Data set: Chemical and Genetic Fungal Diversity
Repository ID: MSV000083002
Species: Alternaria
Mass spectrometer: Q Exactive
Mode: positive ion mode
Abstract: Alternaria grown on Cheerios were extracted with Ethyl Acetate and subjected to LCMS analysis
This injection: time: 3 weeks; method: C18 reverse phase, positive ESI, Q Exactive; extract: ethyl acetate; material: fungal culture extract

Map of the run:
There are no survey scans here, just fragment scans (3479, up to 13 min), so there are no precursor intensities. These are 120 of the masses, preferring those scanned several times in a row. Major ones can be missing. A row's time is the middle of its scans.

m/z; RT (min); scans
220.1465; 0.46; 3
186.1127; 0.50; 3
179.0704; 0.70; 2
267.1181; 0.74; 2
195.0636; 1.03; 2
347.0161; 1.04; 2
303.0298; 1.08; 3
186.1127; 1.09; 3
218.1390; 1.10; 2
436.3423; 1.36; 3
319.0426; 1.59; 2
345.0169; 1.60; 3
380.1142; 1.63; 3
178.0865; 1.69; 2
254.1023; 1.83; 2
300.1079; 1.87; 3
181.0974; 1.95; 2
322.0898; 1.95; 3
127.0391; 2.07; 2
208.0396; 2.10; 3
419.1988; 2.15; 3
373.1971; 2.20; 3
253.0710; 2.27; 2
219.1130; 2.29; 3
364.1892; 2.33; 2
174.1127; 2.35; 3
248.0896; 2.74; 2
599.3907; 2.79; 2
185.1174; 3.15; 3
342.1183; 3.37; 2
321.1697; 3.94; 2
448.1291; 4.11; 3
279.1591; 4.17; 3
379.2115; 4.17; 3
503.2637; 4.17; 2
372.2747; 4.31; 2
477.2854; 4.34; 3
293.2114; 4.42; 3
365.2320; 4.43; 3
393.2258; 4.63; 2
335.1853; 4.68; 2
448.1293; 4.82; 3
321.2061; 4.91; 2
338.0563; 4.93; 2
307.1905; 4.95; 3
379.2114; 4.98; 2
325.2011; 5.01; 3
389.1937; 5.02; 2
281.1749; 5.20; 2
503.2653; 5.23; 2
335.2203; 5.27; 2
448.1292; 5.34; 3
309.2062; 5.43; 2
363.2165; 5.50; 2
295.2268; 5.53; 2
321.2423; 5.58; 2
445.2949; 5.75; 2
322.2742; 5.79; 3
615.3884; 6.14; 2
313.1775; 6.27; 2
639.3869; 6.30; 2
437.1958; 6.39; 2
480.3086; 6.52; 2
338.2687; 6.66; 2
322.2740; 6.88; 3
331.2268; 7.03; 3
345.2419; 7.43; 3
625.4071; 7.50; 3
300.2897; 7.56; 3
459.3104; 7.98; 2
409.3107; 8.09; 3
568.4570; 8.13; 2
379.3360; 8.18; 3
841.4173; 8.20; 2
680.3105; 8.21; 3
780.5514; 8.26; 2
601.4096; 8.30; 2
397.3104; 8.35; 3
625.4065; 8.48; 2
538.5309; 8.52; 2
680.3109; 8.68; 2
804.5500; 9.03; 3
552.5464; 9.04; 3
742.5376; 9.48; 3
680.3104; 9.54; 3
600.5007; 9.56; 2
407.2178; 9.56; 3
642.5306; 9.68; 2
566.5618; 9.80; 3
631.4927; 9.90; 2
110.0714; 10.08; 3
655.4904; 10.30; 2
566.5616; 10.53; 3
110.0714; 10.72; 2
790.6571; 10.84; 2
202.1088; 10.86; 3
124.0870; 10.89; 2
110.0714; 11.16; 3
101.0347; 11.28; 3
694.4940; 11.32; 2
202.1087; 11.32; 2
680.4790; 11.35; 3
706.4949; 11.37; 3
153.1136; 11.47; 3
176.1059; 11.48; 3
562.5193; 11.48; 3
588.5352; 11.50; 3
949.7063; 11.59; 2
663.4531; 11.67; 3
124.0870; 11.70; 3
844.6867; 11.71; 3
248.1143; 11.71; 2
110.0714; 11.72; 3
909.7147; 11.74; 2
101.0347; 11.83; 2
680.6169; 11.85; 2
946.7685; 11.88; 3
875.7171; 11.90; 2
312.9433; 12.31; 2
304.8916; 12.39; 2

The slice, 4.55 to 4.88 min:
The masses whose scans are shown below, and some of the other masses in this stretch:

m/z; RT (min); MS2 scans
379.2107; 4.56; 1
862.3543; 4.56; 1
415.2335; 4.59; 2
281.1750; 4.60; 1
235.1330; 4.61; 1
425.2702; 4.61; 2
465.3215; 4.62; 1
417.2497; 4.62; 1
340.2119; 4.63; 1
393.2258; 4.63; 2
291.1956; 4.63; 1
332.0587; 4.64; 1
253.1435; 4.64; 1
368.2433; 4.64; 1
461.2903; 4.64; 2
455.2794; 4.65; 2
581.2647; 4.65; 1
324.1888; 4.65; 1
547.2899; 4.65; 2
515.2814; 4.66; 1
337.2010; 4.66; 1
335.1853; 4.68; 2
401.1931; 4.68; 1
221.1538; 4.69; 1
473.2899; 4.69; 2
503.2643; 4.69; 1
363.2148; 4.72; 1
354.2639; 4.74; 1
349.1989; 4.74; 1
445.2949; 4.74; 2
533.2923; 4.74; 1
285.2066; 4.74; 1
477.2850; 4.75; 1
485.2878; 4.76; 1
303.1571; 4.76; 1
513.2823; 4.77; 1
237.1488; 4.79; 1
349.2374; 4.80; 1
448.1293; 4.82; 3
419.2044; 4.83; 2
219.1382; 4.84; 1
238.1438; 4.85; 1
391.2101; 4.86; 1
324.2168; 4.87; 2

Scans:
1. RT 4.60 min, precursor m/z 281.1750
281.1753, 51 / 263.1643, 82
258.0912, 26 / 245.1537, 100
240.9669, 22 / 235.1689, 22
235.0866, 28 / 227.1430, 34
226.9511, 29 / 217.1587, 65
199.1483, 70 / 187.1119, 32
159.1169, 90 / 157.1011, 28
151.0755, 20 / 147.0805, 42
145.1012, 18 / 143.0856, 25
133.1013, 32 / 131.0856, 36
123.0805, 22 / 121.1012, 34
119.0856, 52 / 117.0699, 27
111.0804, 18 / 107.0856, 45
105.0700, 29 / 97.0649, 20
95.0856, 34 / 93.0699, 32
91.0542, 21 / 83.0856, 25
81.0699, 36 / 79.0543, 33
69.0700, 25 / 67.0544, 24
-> Tentative: 12,15-dihydroxy-7-methyl-8-oxabicyclo[11.3.0]hexadeca-2,10-dien-9-one (C16H24O4, [M+H]+), OC1C=CC(=O)OC(C)CCCC=CC2CC(O)CC12, or a close isomer. Belongs to Phenylpropanoids and polyketides / Macrolides and analogues.
Fragment ions:
m/z 281.1753 precursor
m/z 263.1643 C16H23O3+ loss of H2O
m/z 245.1537 C16H21O2+ loss of 2 H2O
m/z 235.1689 C15H23O2+ loss of CH2O2
m/z 227.1430 C16H19O+ loss of 3 H2O
m/z 217.1587 C15H21O+ loss of CH2O2 + H2O
m/z 199.1483 C15H19+
m/z 159.1169 C12H15+
m/z 151.0755 C9H11O2+
m/z 147.0805 C10H11O+
m/z 145.1012 C11H13+
m/z 143.0856 C11H11+
m/z 133.1013 C10H13+
m/z 131.0856 C10H11+
m/z 119.0856 C9H11+
m/z 117.0699 C9H9+
m/z 107.0856 C8H11+
m/z 105.0700 C8H9+
m/z 95.0856 C7H11+
m/z 93.0699 C7H9+
m/z 91.0542 C7H7+
m/z 83.0856 C6H11+
m/z 81.0699 C6H9+
m/z 79.0543 C6H7+
m/z 69.0700 C5H9+
m/z 67.0544 C5H7+

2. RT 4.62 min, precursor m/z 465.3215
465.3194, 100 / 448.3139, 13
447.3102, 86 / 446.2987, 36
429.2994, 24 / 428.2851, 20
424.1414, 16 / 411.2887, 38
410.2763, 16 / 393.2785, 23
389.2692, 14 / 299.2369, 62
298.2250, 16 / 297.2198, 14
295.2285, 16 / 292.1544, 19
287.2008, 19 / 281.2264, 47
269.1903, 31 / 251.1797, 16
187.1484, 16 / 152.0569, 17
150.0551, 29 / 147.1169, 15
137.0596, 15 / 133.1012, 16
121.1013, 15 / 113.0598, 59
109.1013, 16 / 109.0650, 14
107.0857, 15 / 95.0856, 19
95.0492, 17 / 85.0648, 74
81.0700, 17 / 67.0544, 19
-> Composition C27H45O6+; not identified further. Confidence 0.99.
Fragment ions:
m/z 465.3194 precursor
m/z 447.3102 C27H43O5+ loss of H2O
m/z 429.2994 C27H41O4+ loss of 2 H2O
m/z 411.2887 C27H39O3+ loss of 3 H2O
m/z 393.2785 C27H37O2+
m/z 389.2692 C24H37O4+ loss of C3H8O2
m/z 299.2369 C21H31O+
m/z 287.2008 C19H27O2+
m/z 251.1797 C19H23+
m/z 187.1484 C14H19+
m/z 147.1169 C11H15+
m/z 137.0596 C8H9O2+
m/z 133.1012 C10H13+
m/z 113.0598 C6H9O2+
m/z 109.1013 C8H13+
m/z 109.0650 C7H9O+
m/z 107.0857 C8H11+
m/z 95.0856 C7H11+
m/z 95.0492 C6H7O+
m/z 85.0648 C5H9O+
m/z 81.0700 C6H9+
m/z 67.0544 C5H7+

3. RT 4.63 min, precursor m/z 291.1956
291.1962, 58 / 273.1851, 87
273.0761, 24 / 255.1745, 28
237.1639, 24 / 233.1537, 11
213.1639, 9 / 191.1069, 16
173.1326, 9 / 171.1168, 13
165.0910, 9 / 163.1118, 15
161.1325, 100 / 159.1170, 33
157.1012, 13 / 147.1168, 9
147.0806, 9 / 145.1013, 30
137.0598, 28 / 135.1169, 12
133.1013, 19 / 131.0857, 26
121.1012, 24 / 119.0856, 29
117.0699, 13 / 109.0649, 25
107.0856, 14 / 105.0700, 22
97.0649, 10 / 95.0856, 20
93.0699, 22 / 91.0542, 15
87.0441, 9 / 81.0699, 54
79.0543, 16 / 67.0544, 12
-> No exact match. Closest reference: Walleminone, C=C1CC(O)C(O)C(C)C(=O)CC2C1CC2(C)C ([M+H-H2O]+ 235.1693), shifted by +56.0262 (+C3H4O). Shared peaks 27, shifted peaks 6. That gives C18H27O3+. The link is tentative.
Fragment ions:
m/z 291.1962 precursor
m/z 273.1851 C18H25O2+ loss of H2O
m/z 255.1745 C18H23O+ loss of 2 H2O
m/z 233.1537 C15H21O2+ loss of C3H6O
m/z 191.1069 C12H15O2+
m/z 173.1326 C13H17+
m/z 171.1168 C13H15+
m/z 165.0910 C10H13O2+
m/z 163.1118 C11H15O+
m/z 161.1325 C12H17+
m/z 159.1170 C12H15+
m/z 157.1012 C12H13+
m/z 147.1168 C11H15+
m/z 147.0806 C10H11O+
m/z 145.1013 C11H13+
m/z 135.1169 C10H15+
m/z 133.1013 C10H13+
m/z 131.0857 C10H11+
m/z 119.0856 C9H11+
m/z 117.0699 C9H9+
m/z 109.0649 C7H9O+
m/z 107.0856 C8H11+
m/z 105.0700 C8H9+
m/z 95.0856 C7H11+
m/z 93.0699 C7H9+
m/z 91.0542 C7H7+
m/z 81.0699 C6H9+
m/z 79.0543 C6H7+
m/z 67.0544 C5H7+

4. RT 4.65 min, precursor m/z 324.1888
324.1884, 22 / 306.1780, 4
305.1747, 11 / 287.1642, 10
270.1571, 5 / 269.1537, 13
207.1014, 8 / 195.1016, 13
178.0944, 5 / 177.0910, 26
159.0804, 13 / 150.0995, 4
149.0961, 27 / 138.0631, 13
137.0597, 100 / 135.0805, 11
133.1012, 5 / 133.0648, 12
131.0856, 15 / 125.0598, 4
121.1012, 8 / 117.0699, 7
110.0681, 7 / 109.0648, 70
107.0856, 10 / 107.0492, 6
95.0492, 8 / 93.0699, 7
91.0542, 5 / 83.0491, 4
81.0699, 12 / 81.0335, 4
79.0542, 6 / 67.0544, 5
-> Tentative composition C18H27O5+. The selected precursor is its M+1 isotope peak. Confidence 0.85.

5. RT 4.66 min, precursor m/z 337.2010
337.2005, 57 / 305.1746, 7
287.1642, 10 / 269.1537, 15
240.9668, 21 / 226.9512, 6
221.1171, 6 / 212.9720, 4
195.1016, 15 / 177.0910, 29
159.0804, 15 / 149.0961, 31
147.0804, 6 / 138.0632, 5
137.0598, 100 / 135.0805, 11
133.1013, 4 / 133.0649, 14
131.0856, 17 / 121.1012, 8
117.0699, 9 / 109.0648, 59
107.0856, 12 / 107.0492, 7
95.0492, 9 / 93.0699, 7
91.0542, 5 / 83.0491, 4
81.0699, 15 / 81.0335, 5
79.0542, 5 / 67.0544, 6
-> Composition C19H29O5+; not identified further. Confidence 0.95.
Fragment ions:
m/z 337.2005 precursor
m/z 305.1746 C18H25O4+ loss of CH4O
m/z 287.1642 C18H23O3+
m/z 269.1537 C18H21O2+
m/z 221.1171 C13H17O3+
m/z 195.1016 C11H15O3+
m/z 177.0910 C11H13O2+
m/z 159.0804 C11H11O+
m/z 149.0961 C10H13O+
m/z 147.0804 C10H11O+
m/z 137.0598 C8H9O2+
m/z 135.0805 C9H11O+
m/z 133.1013 C10H13+
m/z 133.0649 C9H9O+
m/z 131.0856 C10H11+
m/z 117.0699 C9H9+
m/z 109.0648 C7H9O+
m/z 107.0856 C8H11+
m/z 107.0492 C7H7O+
m/z 95.0492 C6H7O+
m/z 93.0699 C7H9+
m/z 91.0542 C7H7+
m/z 83.0491 C5H7O+
m/z 81.0699 C6H9+
m/z 81.0335 C5H5O+
m/z 79.0542 C6H7+
m/z 67.0544 C5H7+

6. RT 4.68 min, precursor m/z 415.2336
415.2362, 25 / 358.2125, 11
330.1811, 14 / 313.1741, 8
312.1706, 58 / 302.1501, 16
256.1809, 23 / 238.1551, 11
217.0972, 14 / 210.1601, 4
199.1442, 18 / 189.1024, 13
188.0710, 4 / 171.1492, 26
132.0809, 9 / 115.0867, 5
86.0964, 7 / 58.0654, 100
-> Putatively Tentoxin (C22H30N4O4, [M+H]+): CC(C)CC1NC(=O)C(C)N(C)C(=O)CNC(=O)C(=Cc2ccccc2)N(C)C1=O A positional isomer or stereoisomer could give the same spectrum. Compound class: Carboxylic acids and derivatives.
Fragment ions:
m/z 415.2362 precursor
m/z 358.2125 C20H28N3O3+ loss of C2H3NO
m/z 330.1811 C18H24N3O3+ loss of C4H7NO
m/z 312.1706 C18H22N3O2+
m/z 302.1501 C16H20N3O3+
m/z 256.1809 C16H22N3+
m/z 238.1551 C12H20N3O2+
m/z 217.0972 C12H13N2O2+
m/z 210.1601 C11H20N3O+
m/z 199.1442 C10H19N2O2+
m/z 189.1024 C11H13N2O+
m/z 188.0710 C11H10NO2+
m/z 171.1492 C9H19N2O+
m/z 132.0809 C9H10N+
m/z 115.0867 C5H11N2O+
m/z 86.0964 C5H12N+
m/z 58.0654 C3H8N+

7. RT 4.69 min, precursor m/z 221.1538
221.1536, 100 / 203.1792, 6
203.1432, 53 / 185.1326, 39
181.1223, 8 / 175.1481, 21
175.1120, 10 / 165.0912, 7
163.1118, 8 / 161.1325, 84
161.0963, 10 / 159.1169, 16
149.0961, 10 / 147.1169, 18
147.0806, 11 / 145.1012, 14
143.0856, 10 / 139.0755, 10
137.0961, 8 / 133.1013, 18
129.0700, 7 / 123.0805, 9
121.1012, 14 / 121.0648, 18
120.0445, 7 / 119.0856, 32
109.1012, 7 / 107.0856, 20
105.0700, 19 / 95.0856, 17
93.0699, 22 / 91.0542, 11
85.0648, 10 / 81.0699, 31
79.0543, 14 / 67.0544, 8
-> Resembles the [M+H-H2O]+ spectrum of Walleminone (C=C1CC(O)C(O)C(C)C(=O)CC2C1CC2(C)C, m/z 235.1693); the precursor differs by -CH2. (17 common, 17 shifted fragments) Ion formula C14H21O2+. The scaffold is a hypothesis.
Fragment ions:
m/z 221.1536 precursor
m/z 203.1432 C14H19O+ loss of H2O
m/z 185.1326 C14H17+ loss of 2 H2O
m/z 175.1481 C13H19+ loss of CH2O2
m/z 175.1120 C12H15O+ loss of C2H6O
m/z 165.0912 C10H13O2+ loss of C4H8
m/z 163.1118 C11H15O+ loss of C3H6O
m/z 161.1325 C12H17+ loss of C2H4O2
m/z 161.0963 C11H13O+ loss of C3H8O
m/z 159.1169 C12H15+ loss of C2H6O2
m/z 149.0961 C10H13O+ loss of C4H8O
m/z 147.1169 C11H15+ loss of C3H6O2
m/z 147.0806 C10H11O+ loss of C4H10O
m/z 145.1012 C11H13+ loss of C3H8O2
m/z 143.0856 C11H11+
m/z 137.0961 C9H13O+ loss of C5H8O
m/z 133.1013 C10H13+ loss of C4H8O2
m/z 123.0805 C8H11O+ loss of C6H10O
m/z 121.0648 C8H9O+
m/z 119.0856 C9H11+
m/z 109.1012 C8H13+
m/z 107.0856 C8H11+
m/z 105.0700 C8H9+
m/z 95.0856 C7H11+
m/z 93.0699 C7H9+
m/z 91.0542 C7H7+
m/z 81.0699 C6H9+
m/z 79.0543 C6H7+
m/z 67.0544 C5H7+

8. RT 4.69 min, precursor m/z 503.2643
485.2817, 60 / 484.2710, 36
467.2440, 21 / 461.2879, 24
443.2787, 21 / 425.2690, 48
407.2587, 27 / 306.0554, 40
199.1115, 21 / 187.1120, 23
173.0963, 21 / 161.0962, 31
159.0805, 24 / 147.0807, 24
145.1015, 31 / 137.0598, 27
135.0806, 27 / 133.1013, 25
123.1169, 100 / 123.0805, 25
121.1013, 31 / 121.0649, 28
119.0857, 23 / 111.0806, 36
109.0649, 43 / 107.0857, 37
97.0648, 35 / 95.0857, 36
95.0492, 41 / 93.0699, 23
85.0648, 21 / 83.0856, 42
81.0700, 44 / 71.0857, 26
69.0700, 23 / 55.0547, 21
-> Composition C28H39O8+; not identified further. Confidence 0.98.
Fragment ions:
m/z 467.2440 C28H35O6+ loss of 2 H2O
m/z 425.2690 C27H37O4+ loss of CH2O4
m/z 407.2587 C27H35O3+ loss of CH4O5
m/z 199.1115 C14H15O+
m/z 187.1120 C13H15O+
m/z 173.0963 C12H13O+
m/z 161.0962 C11H13O+
m/z 159.0805 C11H11O+
m/z 147.0807 C10H11O+
m/z 145.1015 C11H13+
m/z 137.0598 C8H9O2+
m/z 135.0806 C9H11O+
m/z 133.1013 C10H13+
m/z 123.1169 C9H15+
m/z 123.0805 C8H11O+
m/z 121.0649 C8H9O+
m/z 119.0857 C9H11+
m/z 111.0806 C7H11O+
m/z 109.0649 C7H9O+
m/z 107.0857 C8H11+
m/z 97.0648 C6H9O+
m/z 95.0857 C7H11+
m/z 95.0492 C6H7O+
m/z 93.0699 C7H9+
m/z 85.0648 C5H9O+
m/z 83.0856 C6H11+
m/z 81.0700 C6H9+
m/z 71.0857 C5H11+
m/z 69.0700 C5H9+
m/z 55.0547 C4H7+

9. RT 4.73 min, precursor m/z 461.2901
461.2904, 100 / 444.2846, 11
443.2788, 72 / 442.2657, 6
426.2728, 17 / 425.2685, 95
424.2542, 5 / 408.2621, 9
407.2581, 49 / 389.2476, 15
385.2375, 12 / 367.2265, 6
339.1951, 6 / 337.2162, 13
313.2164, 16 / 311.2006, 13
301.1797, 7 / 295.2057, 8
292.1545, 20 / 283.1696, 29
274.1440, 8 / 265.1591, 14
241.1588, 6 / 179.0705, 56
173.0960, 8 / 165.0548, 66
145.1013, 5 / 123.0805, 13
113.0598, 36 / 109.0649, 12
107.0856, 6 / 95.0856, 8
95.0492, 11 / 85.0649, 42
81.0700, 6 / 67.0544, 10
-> Composition C27H41O6+; not identified further. Confidence 1.00.
Fragment ions:
m/z 461.2904 precursor
m/z 443.2788 C27H39O5+ loss of H2O
m/z 425.2685 C27H37O4+ loss of 2 H2O
m/z 407.2581 C27H35O3+ loss of 3 H2O
m/z 389.2476 C27H33O2+
m/z 385.2375 C24H33O4+ loss of C3H8O2
m/z 367.2265 C24H31O3+
m/z 313.2164 C21H29O2+
m/z 311.2006 C21H27O2+
m/z 301.1797 C19H25O3+
m/z 295.2057 C21H27O+
m/z 283.1696 C19H23O2+
m/z 241.1588 C17H21O+
m/z 179.0705 C10H11O3+
m/z 173.0960 C12H13O+
m/z 165.0548 C9H9O3+
m/z 145.1013 C11H13+
m/z 123.0805 C8H11O+
m/z 113.0598 C6H9O2+
m/z 109.0649 C7H9O+
m/z 107.0856 C8H11+
m/z 95.0856 C7H11+
m/z 95.0492 C6H7O+
m/z 85.0649 C5H9O+
m/z 81.0700 C6H9+
m/z 67.0544 C5H7+

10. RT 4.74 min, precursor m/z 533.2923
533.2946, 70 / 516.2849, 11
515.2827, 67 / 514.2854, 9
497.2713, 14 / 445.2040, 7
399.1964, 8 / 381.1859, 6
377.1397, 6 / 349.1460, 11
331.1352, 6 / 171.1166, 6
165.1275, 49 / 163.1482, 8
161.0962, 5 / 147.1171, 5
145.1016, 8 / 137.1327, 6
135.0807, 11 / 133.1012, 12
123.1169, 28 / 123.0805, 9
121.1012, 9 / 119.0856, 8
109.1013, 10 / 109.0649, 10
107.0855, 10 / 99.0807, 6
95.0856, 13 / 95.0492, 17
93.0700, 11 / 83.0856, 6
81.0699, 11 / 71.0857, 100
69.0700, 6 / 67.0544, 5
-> Losses from the precursor: H2O to 515.2827, 2 H2O to 497.2713. Formula candidates: C30H45O6S+, score 0.57; C24H46NaO11+, score 0.40. Under C30H45O6S+: peaks explained: 515.2827 C30H43O5S+, 497.2713 C30H41O4S+, 445.2040 C25H33O5S+, 349.1460 C19H25O4S+, 171.1166 C13H15+, 165.1275 C11H17O+, 163.1482 C12H19+, 161.0962 C11H13O+, 147.1171 C11H15+, 145.1016 C11H13+, 137.1327 C10H17+, 135.0807 C9H11O+, 133.1012 C10H13+, 123.1169 C9H15+, 123.0805 C8H11O+, 119.0856 C9H11+, 109.1013 C8H13+, 109.0649 C7H9O+, 107.0855 C8H11+, 99.0807 C6H11O+, 95.0856 C7H11+, 95.0492 C6H7O+, 93.0700 C7H9+, 83.0856 C6H11+, 81.0699 C6H9+, 71.0857 C5H11+, 69.0700 C5H9+, 67.0544 C5H7+.

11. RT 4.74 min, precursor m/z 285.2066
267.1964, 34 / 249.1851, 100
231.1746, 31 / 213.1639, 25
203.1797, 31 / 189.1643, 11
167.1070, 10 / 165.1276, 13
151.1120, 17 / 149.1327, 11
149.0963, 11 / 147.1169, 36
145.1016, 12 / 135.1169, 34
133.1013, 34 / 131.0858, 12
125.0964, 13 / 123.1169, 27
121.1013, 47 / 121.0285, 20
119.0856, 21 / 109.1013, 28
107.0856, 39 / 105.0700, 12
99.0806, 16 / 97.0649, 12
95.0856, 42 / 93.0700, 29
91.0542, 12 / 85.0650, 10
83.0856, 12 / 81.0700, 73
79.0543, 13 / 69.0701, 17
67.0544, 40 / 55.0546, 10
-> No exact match. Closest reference: FA 18:2;O3 ([M+H-H2O]+ 311.2217), shifted by -26.0157 (-C2H2). (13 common, 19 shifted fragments) That gives C16H29O4+. The formula is firmer than the structure.
Fragment ions:
m/z 267.1964 C16H27O3+ loss of H2O
m/z 249.1851 C16H25O2+ loss of 2 H2O
m/z 231.1746 C16H23O+ loss of 3 H2O
m/z 213.1639 C16H21+
m/z 203.1797 C15H23+
m/z 165.1276 C11H17O+
m/z 151.1120 C10H15O+
m/z 149.1327 C11H17+
m/z 149.0963 C10H13O+
m/z 147.1169 C11H15+
m/z 145.1016 C11H13+
m/z 135.1169 C10H15+
m/z 133.1013 C10H13+
m/z 131.0858 C10H11+
m/z 125.0964 C8H13O+
m/z 123.1169 C9H15+
m/z 119.0856 C9H11+
m/z 109.1013 C8H13+
m/z 107.0856 C8H11+
m/z 105.0700 C8H9+
m/z 99.0806 C6H11O+
m/z 97.0649 C6H9O+
m/z 95.0856 C7H11+
m/z 93.0700 C7H9+
m/z 91.0542 C7H7+
m/z 85.0650 C5H9O+
m/z 83.0856 C6H11+
m/z 81.0700 C6H9+
m/z 79.0543 C6H7+
m/z 69.0701 C5H9+
m/z 67.0544 C5H7+
m/z 55.0546 C4H7+

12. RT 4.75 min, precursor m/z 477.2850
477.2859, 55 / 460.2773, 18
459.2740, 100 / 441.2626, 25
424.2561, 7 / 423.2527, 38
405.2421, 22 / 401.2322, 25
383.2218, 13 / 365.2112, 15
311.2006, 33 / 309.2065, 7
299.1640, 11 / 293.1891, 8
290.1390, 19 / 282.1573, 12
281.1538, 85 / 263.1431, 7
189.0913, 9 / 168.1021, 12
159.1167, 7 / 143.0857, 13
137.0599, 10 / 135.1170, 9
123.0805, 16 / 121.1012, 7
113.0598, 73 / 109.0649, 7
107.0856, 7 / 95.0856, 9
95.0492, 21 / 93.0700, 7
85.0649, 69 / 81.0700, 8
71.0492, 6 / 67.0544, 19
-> Ion C27H41O7+, likely [M+H]+ of C27H40O7; structure open. Confidence 0.77.
Fragment ions:
m/z 477.2859 precursor
m/z 459.2740 C27H39O6+ loss of H2O
m/z 441.2626 C27H37O5+ loss of 2 H2O
m/z 423.2527 C27H35O4+ loss of 3 H2O
m/z 405.2421 C27H33O3+
m/z 401.2322 C24H33O5+ loss of C3H8O2
m/z 383.2218 C24H31O4+
m/z 365.2112 C24H29O3+
m/z 311.2006 C21H27O2+
m/z 309.2065 C18H29O4+
m/z 299.1640 C19H23O3+
m/z 189.0913 C12H13O2+
m/z 159.1167 C12H15+
m/z 143.0857 C11H11+
m/z 137.0599 C8H9O2+
m/z 135.1170 C10H15+
m/z 123.0805 C8H11O+
m/z 113.0598 C6H9O2+
m/z 109.0649 C7H9O+
m/z 107.0856 C8H11+
m/z 95.0856 C7H11+
m/z 95.0492 C6H7O+
m/z 93.0700 C7H9+
m/z 85.0649 C5H9O+
m/z 81.0700 C6H9+
m/z 71.0492 C4H7O+
m/z 67.0544 C5H7+

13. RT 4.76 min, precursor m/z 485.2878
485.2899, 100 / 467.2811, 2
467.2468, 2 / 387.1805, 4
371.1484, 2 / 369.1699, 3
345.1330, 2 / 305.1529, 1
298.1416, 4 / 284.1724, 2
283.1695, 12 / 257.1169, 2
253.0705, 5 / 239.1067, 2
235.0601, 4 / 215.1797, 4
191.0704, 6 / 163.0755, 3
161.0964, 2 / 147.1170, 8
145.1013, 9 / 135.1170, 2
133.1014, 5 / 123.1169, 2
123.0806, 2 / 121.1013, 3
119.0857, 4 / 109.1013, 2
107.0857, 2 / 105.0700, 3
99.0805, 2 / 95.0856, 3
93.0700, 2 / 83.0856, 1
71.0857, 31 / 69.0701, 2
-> Tentative composition C27H42NaO6+. Confidence 0.76.
Fragment ions:
m/z 485.2899 precursor
m/z 298.1416 C15H22O6+•
m/z 283.1695 C19H23O2+
m/z 257.1169 C16H17O3+
m/z 253.0705 C12H13O6+
m/z 239.1067 C16H15O2+
m/z 235.0601 C12H11O5+
m/z 215.1797 C16H23+
m/z 191.0704 C11H11O3+
m/z 163.0755 C10H11O2+
m/z 161.0964 C11H13O+
m/z 147.1170 C11H15+
m/z 145.1013 C11H13+
m/z 135.1170 C10H15+
m/z 133.1014 C10H13+
m/z 123.1169 C9H15+
m/z 123.0806 C8H11O+
m/z 119.0857 C9H11+
m/z 109.1013 C8H13+
m/z 107.0857 C8H11+
m/z 105.0700 C8H9+
m/z 99.0805 C6H11O+
m/z 95.0856 C7H11+
m/z 93.0700 C7H9+
m/z 83.0856 C6H11+
m/z 71.0857 C5H11+
m/z 69.0701 C5H9+

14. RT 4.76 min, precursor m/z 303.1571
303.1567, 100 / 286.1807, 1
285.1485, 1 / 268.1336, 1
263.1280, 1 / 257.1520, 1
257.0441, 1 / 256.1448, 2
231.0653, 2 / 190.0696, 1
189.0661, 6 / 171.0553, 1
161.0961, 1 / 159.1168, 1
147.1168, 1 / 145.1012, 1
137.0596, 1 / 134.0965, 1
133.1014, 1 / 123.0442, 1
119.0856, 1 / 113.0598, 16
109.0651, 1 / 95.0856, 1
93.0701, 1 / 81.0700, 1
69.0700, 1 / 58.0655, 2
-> Ion C16H24NaO4+, likely [M+Na]+ of C16H24O4; structure open. Confidence 0.79.
Fragment ions:
m/z 303.1567 precursor
m/z 257.1520 C15H22NaO2+ loss of CH2O2
m/z 161.0961 C11H13O+
m/z 159.1168 C12H15+
m/z 147.1168 C11H15+
m/z 145.1012 C11H13+
m/z 137.0596 C8H9O2+
m/z 133.1014 C10H13+
m/z 123.0442 C7H7O2+
m/z 119.0856 C9H11+
m/z 113.0598 C6H9O2+
m/z 109.0651 C7H9O+
m/z 95.0856 C7H11+
m/z 93.0701 C7H9+
m/z 81.0700 C6H9+
m/z 69.0700 C5H9+

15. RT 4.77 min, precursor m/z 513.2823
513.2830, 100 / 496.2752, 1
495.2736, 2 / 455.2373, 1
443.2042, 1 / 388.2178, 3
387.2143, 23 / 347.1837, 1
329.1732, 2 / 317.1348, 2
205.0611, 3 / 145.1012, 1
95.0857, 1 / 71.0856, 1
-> Ion C28H42NaO7+, likely [M+Na]+ of C28H42O7; structure open. Confidence 0.75.
Fragment ions:
m/z 513.2830 precursor
m/z 495.2736 C28H40NaO6+ loss of H2O
m/z 443.2042 C23H32NaO7+ loss of C5H10
m/z 387.2143 C21H32NaO5+
m/z 347.1837 C18H28NaO5+
m/z 329.1732 C18H26NaO4+
m/z 145.1012 C11H13+
m/z 95.0857 C7H11+
m/z 71.0856 C5H11+

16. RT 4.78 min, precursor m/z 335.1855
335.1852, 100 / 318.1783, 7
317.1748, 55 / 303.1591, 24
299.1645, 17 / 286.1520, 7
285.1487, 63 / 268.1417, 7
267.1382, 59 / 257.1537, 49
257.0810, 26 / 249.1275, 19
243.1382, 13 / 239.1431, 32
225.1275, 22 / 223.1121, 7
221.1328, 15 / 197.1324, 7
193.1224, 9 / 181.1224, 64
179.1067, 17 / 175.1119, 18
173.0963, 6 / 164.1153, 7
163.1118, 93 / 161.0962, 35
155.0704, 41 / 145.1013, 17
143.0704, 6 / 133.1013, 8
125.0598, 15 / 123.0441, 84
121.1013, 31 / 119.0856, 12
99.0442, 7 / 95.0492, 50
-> Composition C19H27O5+; not identified further. Confidence 1.00.
Fragment ions:
m/z 335.1852 precursor
m/z 317.1748 C19H25O4+ loss of H2O
m/z 303.1591 C18H23O4+ loss of CH4O
m/z 299.1645 C19H23O3+ loss of 2 H2O
m/z 285.1487 C18H21O3+
m/z 267.1382 C18H19O2+
m/z 257.1537 C17H21O2+ loss of C2H6O3
m/z 249.1275 C18H17O+
m/z 243.1382 C16H19O2+ loss of C3H8O3
m/z 239.1431 C17H19O+
m/z 225.1275 C16H17O+
m/z 223.1121 C16H15O+
m/z 221.1328 C17H17+
m/z 197.1324 C15H17+
m/z 193.1224 C12H17O2+
m/z 181.1224 C11H17O2+
m/z 179.1067 C11H15O2+
m/z 175.1119 C12H15O+
m/z 173.0963 C12H13O+
m/z 163.1118 C11H15O+
m/z 161.0962 C11H13O+
m/z 155.0704 C8H11O3+
m/z 145.1013 C11H13+
m/z 143.0704 C7H11O3+
m/z 133.1013 C10H13+
m/z 125.0598 C7H9O2+
m/z 123.0441 C7H7O2+
m/z 119.0856 C9H11+
m/z 99.0442 C5H7O2+
m/z 95.0492 C6H7O+

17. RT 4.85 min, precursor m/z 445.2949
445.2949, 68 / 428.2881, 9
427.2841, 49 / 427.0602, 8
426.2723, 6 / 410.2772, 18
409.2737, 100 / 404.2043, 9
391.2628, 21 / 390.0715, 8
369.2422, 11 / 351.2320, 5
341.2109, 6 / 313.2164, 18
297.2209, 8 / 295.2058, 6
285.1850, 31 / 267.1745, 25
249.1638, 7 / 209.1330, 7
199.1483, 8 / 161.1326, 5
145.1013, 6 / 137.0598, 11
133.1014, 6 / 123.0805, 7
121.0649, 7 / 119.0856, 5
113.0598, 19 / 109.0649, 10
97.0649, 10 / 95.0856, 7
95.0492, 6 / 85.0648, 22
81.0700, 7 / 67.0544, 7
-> Composition C27H41O5+; not identified further. Confidence 1.00.
Fragment ions:
m/z 445.2949 precursor
m/z 427.2841 C27H39O4+ loss of H2O
m/z 409.2737 C27H37O3+ loss of 2 H2O
m/z 391.2628 C27H35O2+ loss of 3 H2O
m/z 369.2422 C24H33O3+ loss of C3H8O2
m/z 351.2320 C24H31O2+
m/z 341.2109 C22H29O3+
m/z 313.2164 C21H29O2+
m/z 297.2209 C21H29O+
m/z 295.2058 C21H27O+
m/z 285.1850 C19H25O2+
m/z 267.1745 C19H23O+
m/z 209.1330 C16H17+
m/z 199.1483 C15H19+
m/z 161.1326 C12H17+
m/z 145.1013 C11H13+
m/z 137.0598 C8H9O2+
m/z 133.1014 C10H13+
m/z 123.0805 C8H11O+
m/z 121.0649 C8H9O+
m/z 119.0856 C9H11+
m/z 113.0598 C6H9O2+
m/z 109.0649 C7H9O+
m/z 97.0649 C6H9O+
m/z 95.0856 C7H11+
m/z 95.0492 C6H7O+
m/z 85.0648 C5H9O+
m/z 81.0700 C6H9+
m/z 67.0544 C5H7+

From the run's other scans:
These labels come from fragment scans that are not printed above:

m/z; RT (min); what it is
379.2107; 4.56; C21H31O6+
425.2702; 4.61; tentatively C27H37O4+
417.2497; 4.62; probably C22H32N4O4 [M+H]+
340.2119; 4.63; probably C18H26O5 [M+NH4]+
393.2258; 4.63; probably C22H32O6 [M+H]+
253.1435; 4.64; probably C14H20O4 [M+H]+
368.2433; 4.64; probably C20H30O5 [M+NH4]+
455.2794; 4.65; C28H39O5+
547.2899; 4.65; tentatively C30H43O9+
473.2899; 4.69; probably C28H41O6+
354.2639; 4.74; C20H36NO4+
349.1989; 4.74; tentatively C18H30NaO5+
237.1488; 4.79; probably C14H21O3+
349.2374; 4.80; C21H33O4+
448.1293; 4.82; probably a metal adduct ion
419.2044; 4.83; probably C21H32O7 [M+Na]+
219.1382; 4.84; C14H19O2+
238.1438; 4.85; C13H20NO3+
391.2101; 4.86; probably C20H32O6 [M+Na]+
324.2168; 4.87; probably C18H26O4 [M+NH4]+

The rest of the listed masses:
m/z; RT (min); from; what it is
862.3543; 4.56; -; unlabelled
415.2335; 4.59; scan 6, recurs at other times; putatively Tentoxin or an isomer, C22H30N4O4 [M+H]+ (perhaps background, or a peak's tail)
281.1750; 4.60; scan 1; tentatively 12,15-dihydroxy-7-methyl-8-oxabicyclo[11.3.0]hexadeca-2,10-dien-9-one or an isomer, C16H24O4 [M+H]+
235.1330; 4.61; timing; probably [M+H-H2O]+ of the molecule that gives 253.1435 (C14H20O4)
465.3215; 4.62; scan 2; C27H45O6+
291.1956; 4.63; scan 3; C18H27O3+
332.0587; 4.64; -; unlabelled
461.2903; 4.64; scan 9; C27H41O6+
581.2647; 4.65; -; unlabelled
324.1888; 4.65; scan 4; perhaps an isotope peak of C18H27O5+
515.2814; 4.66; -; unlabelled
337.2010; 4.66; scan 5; C19H29O5+
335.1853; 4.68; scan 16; C19H27O5+
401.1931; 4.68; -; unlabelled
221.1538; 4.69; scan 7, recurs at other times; C14H21O2+ (perhaps background, or a peak's tail)
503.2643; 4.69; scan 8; C28H39O8+
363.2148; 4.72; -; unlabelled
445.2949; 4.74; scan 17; C27H41O5+
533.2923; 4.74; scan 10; unlabelled
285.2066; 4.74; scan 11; C16H29O4+
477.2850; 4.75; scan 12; probably C27H40O7 [M+H]+
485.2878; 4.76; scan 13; tentatively C27H42NaO6+
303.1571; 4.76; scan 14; probably C16H24O4 [M+Na]+
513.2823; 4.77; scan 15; probably C28H42O7 [M+Na]+

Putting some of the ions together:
- At 4.64 min, 2 masses probably come from one molecule, C14H20O4: 253.1435 [M+H]+ and 235.1330 [M+H-H2O]+.